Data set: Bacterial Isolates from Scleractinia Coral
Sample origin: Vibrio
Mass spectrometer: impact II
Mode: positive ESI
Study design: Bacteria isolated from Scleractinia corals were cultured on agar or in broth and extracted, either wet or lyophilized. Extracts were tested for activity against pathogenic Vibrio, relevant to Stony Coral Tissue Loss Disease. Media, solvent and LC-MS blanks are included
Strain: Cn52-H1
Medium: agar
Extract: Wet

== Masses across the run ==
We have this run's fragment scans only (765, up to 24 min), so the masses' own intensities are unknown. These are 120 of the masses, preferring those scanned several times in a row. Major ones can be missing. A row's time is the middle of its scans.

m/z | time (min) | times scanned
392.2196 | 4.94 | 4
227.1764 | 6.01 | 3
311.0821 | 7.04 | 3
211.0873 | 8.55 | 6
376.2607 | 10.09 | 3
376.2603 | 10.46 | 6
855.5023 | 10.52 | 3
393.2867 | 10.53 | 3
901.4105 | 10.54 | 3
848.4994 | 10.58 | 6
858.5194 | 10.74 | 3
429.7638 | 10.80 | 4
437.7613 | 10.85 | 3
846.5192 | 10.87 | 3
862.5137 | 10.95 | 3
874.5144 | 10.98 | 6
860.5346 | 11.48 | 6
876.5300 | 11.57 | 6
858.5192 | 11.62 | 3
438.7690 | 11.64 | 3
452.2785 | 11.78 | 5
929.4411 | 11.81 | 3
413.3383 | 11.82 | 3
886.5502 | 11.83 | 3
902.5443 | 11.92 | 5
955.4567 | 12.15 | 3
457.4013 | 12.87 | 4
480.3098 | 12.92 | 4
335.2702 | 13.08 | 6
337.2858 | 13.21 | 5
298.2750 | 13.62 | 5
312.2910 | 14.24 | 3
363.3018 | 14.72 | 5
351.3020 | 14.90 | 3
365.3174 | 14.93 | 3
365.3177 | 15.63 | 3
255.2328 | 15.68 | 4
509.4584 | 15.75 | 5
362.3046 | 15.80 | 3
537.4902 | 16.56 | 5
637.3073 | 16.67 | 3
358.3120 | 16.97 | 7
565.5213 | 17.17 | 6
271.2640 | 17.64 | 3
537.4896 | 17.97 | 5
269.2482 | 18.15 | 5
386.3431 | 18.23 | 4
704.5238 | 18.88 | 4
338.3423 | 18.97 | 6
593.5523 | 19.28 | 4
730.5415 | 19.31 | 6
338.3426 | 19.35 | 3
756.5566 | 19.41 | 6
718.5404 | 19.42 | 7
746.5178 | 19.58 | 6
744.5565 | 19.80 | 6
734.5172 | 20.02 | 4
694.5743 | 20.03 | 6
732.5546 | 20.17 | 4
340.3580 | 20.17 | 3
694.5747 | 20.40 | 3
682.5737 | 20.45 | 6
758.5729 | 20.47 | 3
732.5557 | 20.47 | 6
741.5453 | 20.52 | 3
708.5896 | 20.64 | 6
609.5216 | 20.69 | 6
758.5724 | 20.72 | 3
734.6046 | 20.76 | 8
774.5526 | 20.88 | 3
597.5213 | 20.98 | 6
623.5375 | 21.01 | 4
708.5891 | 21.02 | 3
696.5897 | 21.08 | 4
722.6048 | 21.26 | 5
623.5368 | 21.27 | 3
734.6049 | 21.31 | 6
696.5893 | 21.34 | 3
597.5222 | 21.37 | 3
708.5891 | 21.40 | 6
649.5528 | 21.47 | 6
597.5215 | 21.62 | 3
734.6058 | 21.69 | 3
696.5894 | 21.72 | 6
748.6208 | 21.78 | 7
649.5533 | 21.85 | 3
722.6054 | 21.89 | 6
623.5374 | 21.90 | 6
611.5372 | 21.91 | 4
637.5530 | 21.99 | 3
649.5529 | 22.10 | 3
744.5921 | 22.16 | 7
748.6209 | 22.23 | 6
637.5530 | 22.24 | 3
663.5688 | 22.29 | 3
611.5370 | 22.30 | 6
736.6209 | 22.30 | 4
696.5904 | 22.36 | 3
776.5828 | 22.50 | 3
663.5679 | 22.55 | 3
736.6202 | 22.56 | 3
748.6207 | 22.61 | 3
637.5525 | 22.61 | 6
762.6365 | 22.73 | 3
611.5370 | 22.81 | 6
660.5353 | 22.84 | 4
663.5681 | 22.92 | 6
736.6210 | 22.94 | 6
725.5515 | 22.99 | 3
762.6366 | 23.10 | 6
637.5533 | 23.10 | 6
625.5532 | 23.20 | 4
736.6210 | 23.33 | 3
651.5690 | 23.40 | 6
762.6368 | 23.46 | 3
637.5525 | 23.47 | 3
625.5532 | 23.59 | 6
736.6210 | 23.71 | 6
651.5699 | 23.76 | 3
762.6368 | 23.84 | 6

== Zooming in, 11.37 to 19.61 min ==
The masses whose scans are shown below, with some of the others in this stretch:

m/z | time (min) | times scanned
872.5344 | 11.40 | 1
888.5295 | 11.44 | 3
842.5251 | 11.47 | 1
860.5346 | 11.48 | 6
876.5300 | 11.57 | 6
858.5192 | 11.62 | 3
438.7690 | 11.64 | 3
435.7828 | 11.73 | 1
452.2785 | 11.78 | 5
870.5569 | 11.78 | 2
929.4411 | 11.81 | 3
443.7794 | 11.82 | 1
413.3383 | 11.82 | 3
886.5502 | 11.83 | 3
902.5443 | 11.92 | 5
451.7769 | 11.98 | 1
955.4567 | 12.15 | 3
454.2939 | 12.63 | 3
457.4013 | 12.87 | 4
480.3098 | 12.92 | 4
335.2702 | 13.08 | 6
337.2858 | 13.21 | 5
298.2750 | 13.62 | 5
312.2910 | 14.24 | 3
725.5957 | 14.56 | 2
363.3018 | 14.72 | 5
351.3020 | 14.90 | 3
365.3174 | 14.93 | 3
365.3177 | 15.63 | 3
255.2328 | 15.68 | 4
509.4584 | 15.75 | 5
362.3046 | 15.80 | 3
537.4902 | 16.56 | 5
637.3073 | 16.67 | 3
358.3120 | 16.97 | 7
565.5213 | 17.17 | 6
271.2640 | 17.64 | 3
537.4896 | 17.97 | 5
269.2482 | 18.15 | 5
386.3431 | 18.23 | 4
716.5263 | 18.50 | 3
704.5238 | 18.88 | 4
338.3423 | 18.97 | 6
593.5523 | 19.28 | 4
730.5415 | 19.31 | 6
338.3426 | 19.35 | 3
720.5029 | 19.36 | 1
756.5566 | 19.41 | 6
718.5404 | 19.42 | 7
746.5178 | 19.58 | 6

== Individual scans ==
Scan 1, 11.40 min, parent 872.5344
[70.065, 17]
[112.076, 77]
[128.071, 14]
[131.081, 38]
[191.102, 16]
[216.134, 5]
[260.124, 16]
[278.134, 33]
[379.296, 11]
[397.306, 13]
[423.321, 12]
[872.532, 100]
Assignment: Low-mass fragments fit 131.081 C5H11N2O2+, 128.071 C6H10NO2+, 70.065 C4H8N+. Possible markers: 70.065 (proline immonium). No formula scored well. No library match.

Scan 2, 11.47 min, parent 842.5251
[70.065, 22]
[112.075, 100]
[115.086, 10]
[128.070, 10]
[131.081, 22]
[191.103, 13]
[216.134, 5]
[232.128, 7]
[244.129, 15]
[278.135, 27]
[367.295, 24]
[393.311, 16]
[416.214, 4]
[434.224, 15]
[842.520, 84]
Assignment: Low-mass fragments fit 131.081 C5H11N2O2+, 128.070 C6H10NO2+, 115.086 C5H11N2O+, 70.065 C4H8N+. Possible markers: 70.065 (proline immonium). No formula scored well. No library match.

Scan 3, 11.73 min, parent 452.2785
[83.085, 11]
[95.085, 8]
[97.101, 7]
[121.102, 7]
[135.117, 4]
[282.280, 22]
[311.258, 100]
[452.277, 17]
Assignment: Lipid: LPE 16:1 (C21H42NO7P, [M+H]+). Double-bond position and branching are not determined.
Annotated peaks:
83.085: C6H11+
95.085: C7H11+
97.101: C7H13+
121.102: C9H13+
135.117: C10H15+
282.280: C18H36NO+ loss of C3H7O6P
311.258: C19H35O3+ loss of C2H8NO4P
452.277: C21H43NO7P+ precursor

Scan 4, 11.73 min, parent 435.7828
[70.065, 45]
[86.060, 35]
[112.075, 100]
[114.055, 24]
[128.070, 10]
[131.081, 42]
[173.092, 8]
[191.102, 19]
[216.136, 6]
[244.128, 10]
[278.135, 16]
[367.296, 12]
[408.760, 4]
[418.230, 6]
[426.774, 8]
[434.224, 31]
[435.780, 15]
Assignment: Low-mass fragments fit 173.092 C7H13N2O3+, 131.081 C5H11N2O2+, 114.055 C5H8NO2+, 86.060 C4H8NO+, 70.065 C4H8N+. Possible markers: 70.065 (proline immonium). No formula scored well. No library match.

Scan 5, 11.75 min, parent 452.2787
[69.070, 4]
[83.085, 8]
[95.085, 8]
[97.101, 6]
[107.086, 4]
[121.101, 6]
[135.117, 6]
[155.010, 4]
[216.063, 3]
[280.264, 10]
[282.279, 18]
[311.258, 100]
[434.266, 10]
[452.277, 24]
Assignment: lysophosphatidylethanolamine; LPE 16:1; C21H42NO7P; [M+H]+. Double-bond position and branching are not determined.
Annotated peaks:
69.070: C5H9+
83.085: C6H11+
95.085: C7H11+
97.101: C7H13+
107.086: C8H11+
121.101: C9H13+
135.117: C10H15+
280.264: C18H34NO+ loss of C3H9O6P
282.279: C18H36NO+ loss of C3H7O6P
311.258: C19H35O3+ loss of C2H8NO4P
434.266: C21H41NO6P+ loss of H2O
452.277: C21H43NO7P+ precursor

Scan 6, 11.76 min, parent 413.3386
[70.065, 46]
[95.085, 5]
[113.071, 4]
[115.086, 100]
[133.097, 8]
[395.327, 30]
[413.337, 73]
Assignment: Ion C23H45N2O4+, likely [M+H]+ of C23H44N2O4; structure open.
Annotated peaks:
70.065: C4H8N+
95.085: C7H11+
115.086: C5H11N2O+
133.097: C5H13N2O2+
395.327: C23H43N2O3+ loss of H2O
413.337: C23H45N2O4+ precursor

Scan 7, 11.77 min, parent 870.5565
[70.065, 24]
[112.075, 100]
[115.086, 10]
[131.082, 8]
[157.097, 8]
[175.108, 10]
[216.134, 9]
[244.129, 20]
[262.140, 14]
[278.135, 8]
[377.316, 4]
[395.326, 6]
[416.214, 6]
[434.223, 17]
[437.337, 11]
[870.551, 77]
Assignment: Low-mass fragments fit 157.097 C7H13N2O2+, 131.082 C5H11N2O2+, 115.086 C5H11N2O+, 70.065 C4H8N+. Possible markers: 70.065 (proline immonium). No formula scored well. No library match.

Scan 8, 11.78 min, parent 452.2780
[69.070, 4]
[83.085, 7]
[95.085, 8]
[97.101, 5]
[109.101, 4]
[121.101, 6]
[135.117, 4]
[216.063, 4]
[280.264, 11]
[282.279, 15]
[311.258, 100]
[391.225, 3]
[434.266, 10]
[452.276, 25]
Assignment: lysophosphatidylethanolamine; LPE 16:1; C21H42NO7P; [M+H]+.
Annotated peaks:
83.085: C6H11+
95.085: C7H11+
97.101: C7H13+
121.101: C9H13+
135.117: C10H15+
280.264: C18H34NO+ loss of C3H9O6P
282.279: C18H36NO+ loss of C3H7O6P
311.258: C19H35O3+ loss of C2H8NO4P
434.266: C21H41NO6P+ loss of H2O
452.276: C21H43NO7P+ precursor

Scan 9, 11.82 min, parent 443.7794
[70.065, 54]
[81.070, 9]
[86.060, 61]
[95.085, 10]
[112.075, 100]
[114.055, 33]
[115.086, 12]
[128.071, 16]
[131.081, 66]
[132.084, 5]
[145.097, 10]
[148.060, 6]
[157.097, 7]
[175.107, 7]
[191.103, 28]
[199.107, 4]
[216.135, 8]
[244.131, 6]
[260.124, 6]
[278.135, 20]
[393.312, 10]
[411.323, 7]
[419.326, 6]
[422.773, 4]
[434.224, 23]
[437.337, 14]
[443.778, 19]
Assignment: Low-mass fragments fit 145.097 C6H13N2O2+, 131.081 C5H11N2O2+, 128.071 C6H10NO2+, 115.086 C5H11N2O+, 114.055 C5H8NO2+, 95.085 C7H11+, 86.060 C4H8NO+, 81.070 C6H9+, 70.065 C4H8N+. Possible markers: 70.065 (proline immonium). No formula scored well. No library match.

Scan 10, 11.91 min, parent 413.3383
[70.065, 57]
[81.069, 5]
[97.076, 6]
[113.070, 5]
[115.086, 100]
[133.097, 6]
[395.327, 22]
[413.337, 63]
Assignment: Ion C23H45N2O4+, likely [M+H]+ of C23H44N2O4; structure open. Class: Carboxylic acids and derivatives.
Annotated peaks:
70.065: C4H8N+
81.069: C6H9+
97.076: C5H9N2+
113.070: C5H9N2O+
115.086: C5H11N2O+
133.097: C5H13N2O2+
395.327: C23H43N2O3+ loss of H2O
413.337: C23H45N2O4+ precursor

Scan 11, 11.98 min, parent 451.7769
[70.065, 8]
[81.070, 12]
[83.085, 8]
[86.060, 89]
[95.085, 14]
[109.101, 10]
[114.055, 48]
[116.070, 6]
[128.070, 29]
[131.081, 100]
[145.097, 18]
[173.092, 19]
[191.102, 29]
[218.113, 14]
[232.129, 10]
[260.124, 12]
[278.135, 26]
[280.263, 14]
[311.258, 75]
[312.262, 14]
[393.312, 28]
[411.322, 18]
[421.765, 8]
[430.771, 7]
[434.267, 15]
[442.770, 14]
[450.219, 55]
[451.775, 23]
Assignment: Low-mass fragments fit 173.092 C7H13N2O3+, 145.097 C6H13N2O2+, 131.081 C5H11N2O2+, 116.070 C5H10NO2+, 114.055 C5H8NO2+, 109.101 C8H13+, 95.085 C7H11+, 86.060 C4H8NO+, 83.085 C6H11+, 81.070 C6H9+, 70.065 C4H8N+. No formula scored well. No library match.

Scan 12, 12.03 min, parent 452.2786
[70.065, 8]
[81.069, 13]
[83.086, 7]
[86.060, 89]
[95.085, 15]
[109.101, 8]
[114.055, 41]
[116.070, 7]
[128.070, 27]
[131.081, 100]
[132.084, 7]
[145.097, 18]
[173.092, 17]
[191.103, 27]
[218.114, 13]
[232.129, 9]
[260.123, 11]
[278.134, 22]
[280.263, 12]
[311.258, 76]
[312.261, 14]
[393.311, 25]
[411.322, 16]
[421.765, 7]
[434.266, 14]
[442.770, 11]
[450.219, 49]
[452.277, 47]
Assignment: Fragments are those of a lysophosphatidylethanolamine. Mass fits LPE 16:1, C21H42NO7P, as [M+H]+. Double-bond position and branching are not determined.
Annotated peaks:
70.065: C4H8N+
81.069: C6H9+
83.086: C6H11+
86.060: C4H8NO+
95.085: C7H11+
109.101: C8H13+
114.055: C5H8NO2+
116.070: C5H10NO2+
128.070: C6H10NO2+
280.263: C18H34NO+ loss of C3H9O6P
311.258: C19H35O3+ loss of C2H8NO4P
434.266: C21H41NO6P+ loss of H2O
452.277: C21H43NO7P+ precursor

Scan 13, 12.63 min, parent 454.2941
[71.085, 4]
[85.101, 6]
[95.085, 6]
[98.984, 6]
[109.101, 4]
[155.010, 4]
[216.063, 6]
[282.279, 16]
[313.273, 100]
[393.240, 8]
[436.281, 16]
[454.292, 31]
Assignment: lysophosphatidylethanolamine; LPE 16:0; C21H44NO7P; [M+H]+. Branching and the place of the chain on the backbone are not determined.
Annotated peaks:
85.101: C6H13+
95.085: C7H11+
98.984: H4O4P+
216.063: C5H15NO6P+
282.279: C18H36NO+ loss of C3H9O6P
313.273: C19H37O3+ loss of C2H8NO4P
393.240: C19H38O6P+ loss of C2H7NO
436.281: C21H43NO6P+ loss of H2O
454.292: C21H45NO7P+ precursor

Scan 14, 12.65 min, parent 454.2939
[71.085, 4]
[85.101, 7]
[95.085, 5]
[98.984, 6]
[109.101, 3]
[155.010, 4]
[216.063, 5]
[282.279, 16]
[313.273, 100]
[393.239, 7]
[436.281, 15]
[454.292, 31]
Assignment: Lipid: LPE 16:0 (C21H44NO7P, [M+H]+).
Annotated peaks:
71.085: C5H11+
85.101: C6H13+
95.085: C7H11+
98.984: H4O4P+
216.063: C5H15NO6P+
282.279: C18H36NO+ loss of C3H9O6P
313.273: C19H37O3+ loss of C2H8NO4P
393.239: C19H38O6P+ loss of C2H7NO
436.281: C21H43NO6P+ loss of H2O
454.292: C21H45NO7P+ precursor

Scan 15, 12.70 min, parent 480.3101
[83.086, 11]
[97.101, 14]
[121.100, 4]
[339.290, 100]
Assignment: The ion is C23H47NO7P+. Class: Glycerophospholipids.
Annotated peaks:
83.086: C6H11+
97.101: C7H13+
121.100: C9H13+
339.290: C21H39O3+ loss of C2H8NO4P

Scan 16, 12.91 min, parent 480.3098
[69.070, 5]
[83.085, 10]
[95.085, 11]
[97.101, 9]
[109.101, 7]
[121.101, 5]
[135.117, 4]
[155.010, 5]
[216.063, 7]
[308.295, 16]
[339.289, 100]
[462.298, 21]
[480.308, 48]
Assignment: LPE 18:1, C23H46NO7P, [M+H]+; lysophosphatidylethanolamine by its class-specific fragments. The chain is known only by its carbons and double bonds.
Annotated peaks:
69.070: C5H9+
83.085: C6H11+
95.085: C7H11+
97.101: C7H13+
109.101: C8H13+
121.101: C9H13+
155.010: C3H8O5P+
216.063: C5H15NO6P+
308.295: C20H38NO+ loss of C3H9O6P
339.289: C21H39O3+ loss of C2H8NO4P
462.298: C23H45NO6P+ loss of H2O
480.308: C23H47NO7P+ precursor

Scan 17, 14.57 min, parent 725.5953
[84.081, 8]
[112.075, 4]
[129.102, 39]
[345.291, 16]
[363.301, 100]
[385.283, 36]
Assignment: The ion at 363.301 would be the monomer if this is a proton-bound dimer. Low-mass fragments fit 129.102 C6H13N2O+, 84.081 C5H10N+. No formula scored well. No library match.

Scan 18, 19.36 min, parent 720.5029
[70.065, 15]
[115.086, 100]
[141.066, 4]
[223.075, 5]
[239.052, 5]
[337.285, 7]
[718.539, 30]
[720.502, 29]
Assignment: Low-mass fragments fit 115.086 C5H11N2O+, 70.065 C4H8N+. No formula scored well. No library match.

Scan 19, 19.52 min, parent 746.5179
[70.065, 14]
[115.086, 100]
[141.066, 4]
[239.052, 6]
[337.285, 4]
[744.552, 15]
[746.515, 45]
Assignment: Tentative composition C40H75NO9P+. The selected precursor is its M+2 isotope peak.

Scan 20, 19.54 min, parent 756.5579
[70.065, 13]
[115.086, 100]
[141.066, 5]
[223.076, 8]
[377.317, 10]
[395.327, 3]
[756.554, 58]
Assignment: Low-mass fragments fit 115.086 C5H11N2O+, 70.065 C4H8N+. No formula scored well. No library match.

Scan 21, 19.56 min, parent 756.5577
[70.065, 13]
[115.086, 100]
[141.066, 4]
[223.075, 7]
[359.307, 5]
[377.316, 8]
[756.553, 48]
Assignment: Low-mass fragments fit 115.086 C5H11N2O+, 70.065 C4H8N+. No formula scored well. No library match.

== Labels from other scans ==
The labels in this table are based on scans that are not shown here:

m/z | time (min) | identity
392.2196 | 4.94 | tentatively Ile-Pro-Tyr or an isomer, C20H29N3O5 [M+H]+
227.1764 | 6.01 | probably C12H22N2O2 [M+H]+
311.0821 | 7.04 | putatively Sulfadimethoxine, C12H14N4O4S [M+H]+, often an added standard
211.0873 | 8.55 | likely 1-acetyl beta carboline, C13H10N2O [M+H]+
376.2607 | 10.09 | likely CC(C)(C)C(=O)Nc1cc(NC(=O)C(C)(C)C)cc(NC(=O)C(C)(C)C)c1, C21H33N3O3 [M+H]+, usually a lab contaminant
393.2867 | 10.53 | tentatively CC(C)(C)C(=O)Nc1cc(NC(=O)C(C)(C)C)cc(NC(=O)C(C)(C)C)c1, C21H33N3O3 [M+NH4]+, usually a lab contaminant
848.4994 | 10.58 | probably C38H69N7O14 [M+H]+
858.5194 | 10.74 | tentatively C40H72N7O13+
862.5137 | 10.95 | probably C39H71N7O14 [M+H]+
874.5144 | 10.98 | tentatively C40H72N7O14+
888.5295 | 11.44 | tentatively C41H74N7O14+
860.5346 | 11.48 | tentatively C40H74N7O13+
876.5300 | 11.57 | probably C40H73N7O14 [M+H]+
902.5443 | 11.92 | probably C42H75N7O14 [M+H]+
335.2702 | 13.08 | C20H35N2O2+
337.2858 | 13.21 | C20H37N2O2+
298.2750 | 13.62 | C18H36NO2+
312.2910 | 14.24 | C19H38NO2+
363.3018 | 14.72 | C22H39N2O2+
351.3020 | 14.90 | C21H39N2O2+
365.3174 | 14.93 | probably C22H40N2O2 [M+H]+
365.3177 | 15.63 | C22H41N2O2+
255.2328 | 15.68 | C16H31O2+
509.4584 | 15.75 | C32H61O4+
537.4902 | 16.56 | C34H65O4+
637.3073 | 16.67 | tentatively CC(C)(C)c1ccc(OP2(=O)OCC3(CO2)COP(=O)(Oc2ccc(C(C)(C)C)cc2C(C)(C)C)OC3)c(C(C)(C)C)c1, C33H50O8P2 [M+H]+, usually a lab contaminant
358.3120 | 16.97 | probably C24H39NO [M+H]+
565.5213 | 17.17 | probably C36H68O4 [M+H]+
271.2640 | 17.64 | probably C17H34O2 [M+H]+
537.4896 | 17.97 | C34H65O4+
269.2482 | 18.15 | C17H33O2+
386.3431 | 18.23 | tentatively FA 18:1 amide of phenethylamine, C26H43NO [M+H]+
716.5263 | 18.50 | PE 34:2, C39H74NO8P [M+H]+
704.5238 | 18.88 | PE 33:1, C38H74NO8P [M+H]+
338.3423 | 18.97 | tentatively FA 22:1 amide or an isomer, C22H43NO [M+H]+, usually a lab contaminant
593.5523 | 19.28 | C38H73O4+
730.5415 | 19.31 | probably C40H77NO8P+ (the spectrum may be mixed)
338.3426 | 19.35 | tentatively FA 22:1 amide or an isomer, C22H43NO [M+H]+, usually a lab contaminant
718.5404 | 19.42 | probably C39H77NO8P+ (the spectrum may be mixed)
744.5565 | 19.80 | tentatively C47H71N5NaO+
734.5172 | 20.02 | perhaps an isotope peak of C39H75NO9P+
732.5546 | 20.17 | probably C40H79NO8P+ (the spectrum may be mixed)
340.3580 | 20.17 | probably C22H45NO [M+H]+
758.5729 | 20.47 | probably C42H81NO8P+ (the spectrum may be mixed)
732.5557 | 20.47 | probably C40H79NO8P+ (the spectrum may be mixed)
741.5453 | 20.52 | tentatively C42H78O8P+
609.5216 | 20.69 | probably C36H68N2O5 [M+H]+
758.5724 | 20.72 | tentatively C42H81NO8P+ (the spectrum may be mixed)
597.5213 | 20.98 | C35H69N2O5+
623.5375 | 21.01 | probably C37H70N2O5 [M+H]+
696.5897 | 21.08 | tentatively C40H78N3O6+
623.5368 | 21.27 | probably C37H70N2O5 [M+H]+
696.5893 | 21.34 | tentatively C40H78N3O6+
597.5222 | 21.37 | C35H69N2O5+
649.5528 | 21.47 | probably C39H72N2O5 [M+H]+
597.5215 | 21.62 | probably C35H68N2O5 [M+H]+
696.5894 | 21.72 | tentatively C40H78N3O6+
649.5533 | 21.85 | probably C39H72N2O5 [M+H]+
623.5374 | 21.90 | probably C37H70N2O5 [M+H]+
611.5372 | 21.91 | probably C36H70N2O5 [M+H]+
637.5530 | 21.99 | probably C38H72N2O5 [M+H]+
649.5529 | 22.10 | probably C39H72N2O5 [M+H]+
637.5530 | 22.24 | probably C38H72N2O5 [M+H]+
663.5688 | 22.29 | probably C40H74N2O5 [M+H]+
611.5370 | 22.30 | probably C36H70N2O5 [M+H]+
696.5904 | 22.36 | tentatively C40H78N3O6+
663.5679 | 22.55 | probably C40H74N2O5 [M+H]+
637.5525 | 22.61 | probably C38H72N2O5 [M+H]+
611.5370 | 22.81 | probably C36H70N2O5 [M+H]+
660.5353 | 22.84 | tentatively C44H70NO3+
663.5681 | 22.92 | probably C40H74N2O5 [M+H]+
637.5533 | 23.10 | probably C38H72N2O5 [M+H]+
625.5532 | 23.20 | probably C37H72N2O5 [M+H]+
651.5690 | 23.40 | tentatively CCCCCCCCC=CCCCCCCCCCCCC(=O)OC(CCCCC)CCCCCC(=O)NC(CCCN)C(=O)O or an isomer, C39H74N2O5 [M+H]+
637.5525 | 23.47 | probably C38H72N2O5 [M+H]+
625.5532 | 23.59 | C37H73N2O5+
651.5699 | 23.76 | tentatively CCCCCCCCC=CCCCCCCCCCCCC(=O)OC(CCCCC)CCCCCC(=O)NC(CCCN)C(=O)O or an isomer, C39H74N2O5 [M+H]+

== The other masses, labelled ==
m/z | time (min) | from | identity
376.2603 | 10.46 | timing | probably [M+H]+ of the molecule that gives 393.2867 (C21H33N3O3), usually a lab contaminant
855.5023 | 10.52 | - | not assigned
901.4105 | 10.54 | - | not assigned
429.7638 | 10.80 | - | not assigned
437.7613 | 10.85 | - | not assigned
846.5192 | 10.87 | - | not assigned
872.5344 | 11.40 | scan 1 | not assigned
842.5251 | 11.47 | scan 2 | not assigned
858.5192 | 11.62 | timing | probably [M+H-H2O]+ of the molecule that gives 876.5300 (C40H73N7O14)
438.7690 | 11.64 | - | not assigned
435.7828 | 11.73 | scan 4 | not assigned
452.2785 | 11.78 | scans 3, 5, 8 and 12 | LPE 16:1, C21H42NO7P [M+H]+
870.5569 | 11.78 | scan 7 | not assigned
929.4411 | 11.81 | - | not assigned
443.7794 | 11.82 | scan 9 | not assigned
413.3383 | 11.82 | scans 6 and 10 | probably C23H44N2O4 [M+H]+
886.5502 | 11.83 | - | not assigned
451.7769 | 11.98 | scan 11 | not assigned
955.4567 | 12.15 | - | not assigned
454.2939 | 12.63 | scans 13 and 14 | LPE 16:0, C21H44NO7P [M+H]+
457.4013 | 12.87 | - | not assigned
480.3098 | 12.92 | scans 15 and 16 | LPE 18:1, C23H46NO7P [M+H]+
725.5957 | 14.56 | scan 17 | not assigned
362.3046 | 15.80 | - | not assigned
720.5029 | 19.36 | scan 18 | not assigned
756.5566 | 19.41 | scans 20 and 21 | not assigned
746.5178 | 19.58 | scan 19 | perhaps an isotope peak of C40H75NO9P+
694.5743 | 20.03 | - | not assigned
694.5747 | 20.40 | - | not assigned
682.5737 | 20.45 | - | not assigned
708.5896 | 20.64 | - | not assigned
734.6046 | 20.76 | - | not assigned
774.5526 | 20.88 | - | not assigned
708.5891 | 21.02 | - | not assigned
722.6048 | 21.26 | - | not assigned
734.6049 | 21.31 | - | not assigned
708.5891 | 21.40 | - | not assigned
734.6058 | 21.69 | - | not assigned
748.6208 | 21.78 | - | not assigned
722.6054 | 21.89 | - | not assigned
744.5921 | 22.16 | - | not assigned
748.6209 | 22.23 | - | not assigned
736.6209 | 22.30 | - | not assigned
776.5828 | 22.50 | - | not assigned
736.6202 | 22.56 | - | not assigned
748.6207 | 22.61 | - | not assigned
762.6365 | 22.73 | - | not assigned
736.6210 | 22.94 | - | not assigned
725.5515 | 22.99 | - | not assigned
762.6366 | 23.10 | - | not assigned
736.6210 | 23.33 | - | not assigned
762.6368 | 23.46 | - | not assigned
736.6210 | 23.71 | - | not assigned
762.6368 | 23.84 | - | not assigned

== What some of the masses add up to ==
- At 10.53 min, 2 masses probably come from one molecule, tentatively CC(C)(C)C(=O)Nc1cc(NC(=O)C(C)(C)C)cc(NC(=O)C(C)(C)C)c1 (C21H33N3O3), usually a lab contaminant: 393.2867 [M+NH4]+ and 376.2603 [M+H]+.
- At 11.57 min, 2 masses probably come from one molecule, C40H73N7O14: 876.5300 [M+H]+ and 858.5192 [M+H-H2O]+.